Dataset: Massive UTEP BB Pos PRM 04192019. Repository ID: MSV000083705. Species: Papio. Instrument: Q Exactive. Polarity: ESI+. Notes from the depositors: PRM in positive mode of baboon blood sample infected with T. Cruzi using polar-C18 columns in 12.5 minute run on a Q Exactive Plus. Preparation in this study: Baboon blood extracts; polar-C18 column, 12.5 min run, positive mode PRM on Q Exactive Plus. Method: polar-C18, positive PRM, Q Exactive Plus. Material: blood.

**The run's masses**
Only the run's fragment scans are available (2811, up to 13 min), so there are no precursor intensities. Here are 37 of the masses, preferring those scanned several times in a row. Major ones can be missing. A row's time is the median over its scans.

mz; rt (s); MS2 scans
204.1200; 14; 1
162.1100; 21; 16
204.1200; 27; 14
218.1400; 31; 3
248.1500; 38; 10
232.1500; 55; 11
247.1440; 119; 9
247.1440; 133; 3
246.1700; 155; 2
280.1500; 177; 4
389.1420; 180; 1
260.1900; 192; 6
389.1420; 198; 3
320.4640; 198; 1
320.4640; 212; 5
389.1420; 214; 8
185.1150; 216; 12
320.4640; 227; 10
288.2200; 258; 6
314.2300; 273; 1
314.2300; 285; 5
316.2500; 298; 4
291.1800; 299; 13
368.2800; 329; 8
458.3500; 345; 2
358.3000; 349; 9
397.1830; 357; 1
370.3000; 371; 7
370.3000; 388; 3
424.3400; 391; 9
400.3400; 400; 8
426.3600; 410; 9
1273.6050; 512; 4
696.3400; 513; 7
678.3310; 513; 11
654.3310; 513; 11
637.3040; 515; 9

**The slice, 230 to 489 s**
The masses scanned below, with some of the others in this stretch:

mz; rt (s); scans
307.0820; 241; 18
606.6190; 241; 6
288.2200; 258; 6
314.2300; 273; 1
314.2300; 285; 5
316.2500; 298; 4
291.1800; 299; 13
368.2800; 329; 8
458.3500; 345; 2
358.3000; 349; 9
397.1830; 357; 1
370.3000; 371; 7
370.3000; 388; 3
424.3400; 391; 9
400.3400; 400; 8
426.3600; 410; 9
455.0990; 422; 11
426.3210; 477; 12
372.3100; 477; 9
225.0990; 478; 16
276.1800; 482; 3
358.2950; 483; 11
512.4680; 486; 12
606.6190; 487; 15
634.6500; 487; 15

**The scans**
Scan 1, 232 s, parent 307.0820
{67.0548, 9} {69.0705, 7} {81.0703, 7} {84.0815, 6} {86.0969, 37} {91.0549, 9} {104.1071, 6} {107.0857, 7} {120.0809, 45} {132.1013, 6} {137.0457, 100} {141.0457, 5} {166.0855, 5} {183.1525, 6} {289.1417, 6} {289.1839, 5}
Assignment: Tentative composition C16H11N4O3+. This spectrum alone may not be enough to confirm it.
Peak formulas, by exact mass:
- 137.0457: C5H5N4O+
- 141.0457: C9H5N2+

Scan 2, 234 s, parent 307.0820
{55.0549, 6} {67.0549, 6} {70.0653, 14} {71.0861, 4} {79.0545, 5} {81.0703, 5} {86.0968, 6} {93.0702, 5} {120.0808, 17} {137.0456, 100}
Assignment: Small ions: 93.0702 C7H9+, 86.0968 C5H12N+, 70.0653 C4H8N+, 67.0549 C5H7+, 55.0549 C4H7+.

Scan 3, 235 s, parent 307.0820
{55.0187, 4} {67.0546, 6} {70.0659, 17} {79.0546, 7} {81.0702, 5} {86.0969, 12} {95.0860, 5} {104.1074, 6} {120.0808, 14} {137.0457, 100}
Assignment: Tentative composition C16H11N4O3+. This spectrum alone may not be enough to confirm it.
Peak formulas, by exact mass:
- 55.0187: C3H3O+
- 137.0457: C5H5N4O+

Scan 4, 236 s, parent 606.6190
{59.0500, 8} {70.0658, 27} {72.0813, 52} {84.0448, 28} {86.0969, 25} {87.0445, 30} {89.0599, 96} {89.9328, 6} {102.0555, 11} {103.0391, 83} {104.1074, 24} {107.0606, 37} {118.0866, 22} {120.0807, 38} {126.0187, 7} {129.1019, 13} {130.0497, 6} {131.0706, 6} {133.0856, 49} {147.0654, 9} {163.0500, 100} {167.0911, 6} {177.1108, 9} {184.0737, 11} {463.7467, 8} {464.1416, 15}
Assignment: Small ions: 126.0187 C5H4NO3+, 118.0866 C5H12NO2+, 104.1074 C5H14NO+, 103.0391 C4H7O3+, 102.0555 C4H8NO2+, 89.0599 C4H9O2+, 87.0445 C4H7O2+, 86.0969 C5H12N+, 84.0448 C4H6NO+, 72.0813 C4H10N+, 70.0658 C4H8N+, 59.0500 C3H7O+.

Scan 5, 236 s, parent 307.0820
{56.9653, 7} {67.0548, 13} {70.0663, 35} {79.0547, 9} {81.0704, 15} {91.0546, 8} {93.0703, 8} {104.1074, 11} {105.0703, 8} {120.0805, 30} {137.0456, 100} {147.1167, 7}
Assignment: Tentative composition C16H11N4O3+. This spectrum alone may not be enough to confirm it.

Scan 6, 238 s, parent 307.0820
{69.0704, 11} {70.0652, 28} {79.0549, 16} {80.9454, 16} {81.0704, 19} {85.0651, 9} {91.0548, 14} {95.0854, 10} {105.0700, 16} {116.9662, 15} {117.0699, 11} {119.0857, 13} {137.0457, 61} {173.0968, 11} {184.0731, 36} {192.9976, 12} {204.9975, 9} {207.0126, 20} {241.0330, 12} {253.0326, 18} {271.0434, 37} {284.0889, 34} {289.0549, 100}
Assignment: Small ions: 119.0857 C9H11+, 105.0700 C8H9+, 91.0548 C7H7+, 81.0704 C6H9+, 79.0549 C6H7+, 70.0652 C4H8N+, 69.0704 C5H9+.

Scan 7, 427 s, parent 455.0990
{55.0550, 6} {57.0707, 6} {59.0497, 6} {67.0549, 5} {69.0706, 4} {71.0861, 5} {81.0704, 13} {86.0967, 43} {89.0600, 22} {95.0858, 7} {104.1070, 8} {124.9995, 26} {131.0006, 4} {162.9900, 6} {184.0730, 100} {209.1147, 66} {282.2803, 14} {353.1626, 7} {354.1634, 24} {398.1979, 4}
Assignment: Small ions: 104.1070 C5H14NO+, 95.0858 C7H11+, 89.0600 C4H9O2+, 86.0967 C5H12N+, 81.0704 C6H9+, 67.0549 C5H7+, 59.0497 C3H7O+, 57.0707 C4H9+, 55.0550 C4H7+.

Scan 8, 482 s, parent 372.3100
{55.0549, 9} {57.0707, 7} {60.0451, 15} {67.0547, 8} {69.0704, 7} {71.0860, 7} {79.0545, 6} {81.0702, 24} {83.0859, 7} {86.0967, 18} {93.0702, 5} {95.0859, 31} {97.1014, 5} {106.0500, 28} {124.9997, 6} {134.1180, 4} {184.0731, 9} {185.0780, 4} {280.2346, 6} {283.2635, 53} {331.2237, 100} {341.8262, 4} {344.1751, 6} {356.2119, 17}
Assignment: Composition C21H42NO4+; not identified further.
Peak formulas, by exact mass:
- 55.0549: C4H7+
- 57.0707: C4H9+
- 60.0451: C2H6NO+
- 67.0547: C5H7+
- 69.0704: C5H9+
- 71.0860: C5H11+
- 79.0545: C6H7+
- 81.0702: C6H9+
- 83.0859: C6H11+
- 86.0967: C5H12N+
- 93.0702: C7H9+
- 95.0859: C7H11+
- 97.1014: C7H13+
- 106.0500: C3H8NO3+
- 134.1180: C6H16NO2+
- 283.2635: C18H35O2+ (C3H7NO2 lost)

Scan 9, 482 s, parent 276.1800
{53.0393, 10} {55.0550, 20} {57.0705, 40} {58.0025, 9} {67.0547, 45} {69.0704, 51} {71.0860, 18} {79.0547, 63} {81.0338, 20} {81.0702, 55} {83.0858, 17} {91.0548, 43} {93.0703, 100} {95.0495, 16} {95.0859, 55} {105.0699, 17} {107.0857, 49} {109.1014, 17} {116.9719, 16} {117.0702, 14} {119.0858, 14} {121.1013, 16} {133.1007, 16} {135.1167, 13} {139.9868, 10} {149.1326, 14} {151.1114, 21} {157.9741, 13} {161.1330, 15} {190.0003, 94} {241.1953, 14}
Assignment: Tentative composition C13H26NO5+.
Peak formulas, by exact mass:
- 53.0393: C4H5+
- 55.0550: C4H7+
- 57.0705: C4H9+
- 67.0547: C5H7+
- 69.0704: C5H9+
- 71.0860: C5H11+
- 79.0547: C6H7+
- 81.0338: C5H5O+
- 81.0702: C6H9+
- 83.0858: C6H11+
- 91.0548: C7H7+
- 93.0703: C7H9+
- 95.0495: C6H7O+
- 95.0859: C7H11+
- 105.0699: C8H9+
- 107.0857: C8H11+
- 109.1014: C8H13+
- 117.0702: C9H9+
- 119.0858: C9H11+
- 121.1013: C9H13+
- 133.1007: C10H13+
- 135.1167: C10H15+
- 149.1326: C11H17+
- 151.1114: C10H15O+
- 161.1330: C12H17+

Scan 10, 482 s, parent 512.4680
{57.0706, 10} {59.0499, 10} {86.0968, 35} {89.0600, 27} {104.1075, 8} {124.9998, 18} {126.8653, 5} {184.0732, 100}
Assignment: Small ions: 104.1075 C5H14NO+, 89.0600 C4H9O2+, 86.0968 C5H12N+, 59.0499 C3H7O+, 57.0706 C4H9+.

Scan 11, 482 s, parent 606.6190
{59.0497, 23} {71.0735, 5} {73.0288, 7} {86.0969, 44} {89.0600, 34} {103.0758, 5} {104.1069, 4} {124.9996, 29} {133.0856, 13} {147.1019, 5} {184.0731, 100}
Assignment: Small ions: 89.0600 C4H9O2+, 86.0969 C5H12N+, 73.0288 C3H5O2+, 59.0497 C3H7O+.

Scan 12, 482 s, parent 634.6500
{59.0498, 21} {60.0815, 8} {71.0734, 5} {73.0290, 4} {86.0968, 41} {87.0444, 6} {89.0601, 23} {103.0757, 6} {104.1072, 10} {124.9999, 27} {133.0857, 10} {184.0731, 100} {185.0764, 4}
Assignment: Small ions: 104.1072 C5H14NO+, 89.0601 C4H9O2+, 87.0444 C4H7O2+, 86.0968 C5H12N+, 60.0815 C3H10N+, 59.0498 C3H7O+.

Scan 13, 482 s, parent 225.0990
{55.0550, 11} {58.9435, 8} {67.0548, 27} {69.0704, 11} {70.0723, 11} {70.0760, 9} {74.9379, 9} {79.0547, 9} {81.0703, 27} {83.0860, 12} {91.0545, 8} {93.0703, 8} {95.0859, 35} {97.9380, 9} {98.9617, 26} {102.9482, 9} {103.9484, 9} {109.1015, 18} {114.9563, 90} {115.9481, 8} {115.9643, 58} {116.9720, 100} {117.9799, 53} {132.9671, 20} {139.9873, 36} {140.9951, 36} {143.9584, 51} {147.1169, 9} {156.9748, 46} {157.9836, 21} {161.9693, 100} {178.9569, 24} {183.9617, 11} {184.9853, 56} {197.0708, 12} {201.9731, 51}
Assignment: Likely inorganic or metal-containing ion. This scan alone may not settle the call.

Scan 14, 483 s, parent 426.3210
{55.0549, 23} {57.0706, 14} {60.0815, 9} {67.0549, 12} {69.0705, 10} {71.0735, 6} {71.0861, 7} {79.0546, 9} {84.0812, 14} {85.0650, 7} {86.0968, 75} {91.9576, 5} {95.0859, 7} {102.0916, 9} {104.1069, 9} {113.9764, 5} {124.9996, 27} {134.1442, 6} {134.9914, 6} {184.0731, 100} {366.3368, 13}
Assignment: Small ions: 104.1069 C5H14NO+, 95.0859 C7H11+, 86.0968 C5H12N+, 84.0812 C5H10N+, 79.0546 C6H7+, 71.0861 C5H11+, 69.0705 C5H9+, 67.0549 C5H7+, 60.0815 C3H10N+, 57.0706 C4H9+, 55.0549 C4H7+.

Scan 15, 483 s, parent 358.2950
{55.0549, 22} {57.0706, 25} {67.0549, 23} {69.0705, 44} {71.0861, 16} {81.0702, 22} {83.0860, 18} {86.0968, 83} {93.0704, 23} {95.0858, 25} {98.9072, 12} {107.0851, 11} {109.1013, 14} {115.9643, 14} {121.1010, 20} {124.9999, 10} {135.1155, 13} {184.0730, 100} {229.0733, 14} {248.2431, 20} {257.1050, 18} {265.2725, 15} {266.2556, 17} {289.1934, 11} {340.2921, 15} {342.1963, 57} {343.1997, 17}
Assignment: Small ions: 109.1013 C8H13+, 95.0858 C7H11+, 93.0704 C7H9+, 86.0968 C5H12N+, 83.0860 C6H11+, 81.0702 C6H9+, 71.0861 C5H11+, 69.0705 C5H9+, 67.0549 C5H7+, 57.0706 C4H9+, 55.0549 C4H7+.

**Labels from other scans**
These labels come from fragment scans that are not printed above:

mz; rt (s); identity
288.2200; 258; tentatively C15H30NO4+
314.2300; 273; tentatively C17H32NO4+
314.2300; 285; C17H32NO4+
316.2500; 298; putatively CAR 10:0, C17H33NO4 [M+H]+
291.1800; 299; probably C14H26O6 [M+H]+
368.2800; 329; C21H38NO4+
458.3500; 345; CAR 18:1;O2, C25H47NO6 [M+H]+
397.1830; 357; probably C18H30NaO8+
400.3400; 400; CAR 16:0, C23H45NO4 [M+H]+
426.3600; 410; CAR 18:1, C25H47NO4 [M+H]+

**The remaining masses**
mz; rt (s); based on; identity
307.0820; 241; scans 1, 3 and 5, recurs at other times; tentatively C16H11N4O3+ (perhaps background, or a peak's tail)
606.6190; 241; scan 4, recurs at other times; unassigned (perhaps background, or a peak's tail)
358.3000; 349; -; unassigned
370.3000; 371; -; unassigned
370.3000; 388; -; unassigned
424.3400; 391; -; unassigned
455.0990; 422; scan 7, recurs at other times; unassigned (perhaps background, or a peak's tail)
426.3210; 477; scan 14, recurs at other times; unassigned (perhaps background, or a peak's tail)
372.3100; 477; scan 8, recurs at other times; C21H42NO4+ (perhaps background, or a peak's tail)
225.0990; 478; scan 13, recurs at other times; probably an inorganic or metal-containing ion (perhaps background, or a peak's tail)
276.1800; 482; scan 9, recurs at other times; tentatively C13H26NO5+ (perhaps background, or a peak's tail)
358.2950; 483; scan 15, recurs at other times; unassigned (perhaps background, or a peak's tail)
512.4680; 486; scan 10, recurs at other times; unassigned (perhaps background, or a peak's tail)
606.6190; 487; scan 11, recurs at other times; unassigned (perhaps background, or a peak's tail)
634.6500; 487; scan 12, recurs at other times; unassigned (perhaps background, or a peak's tail)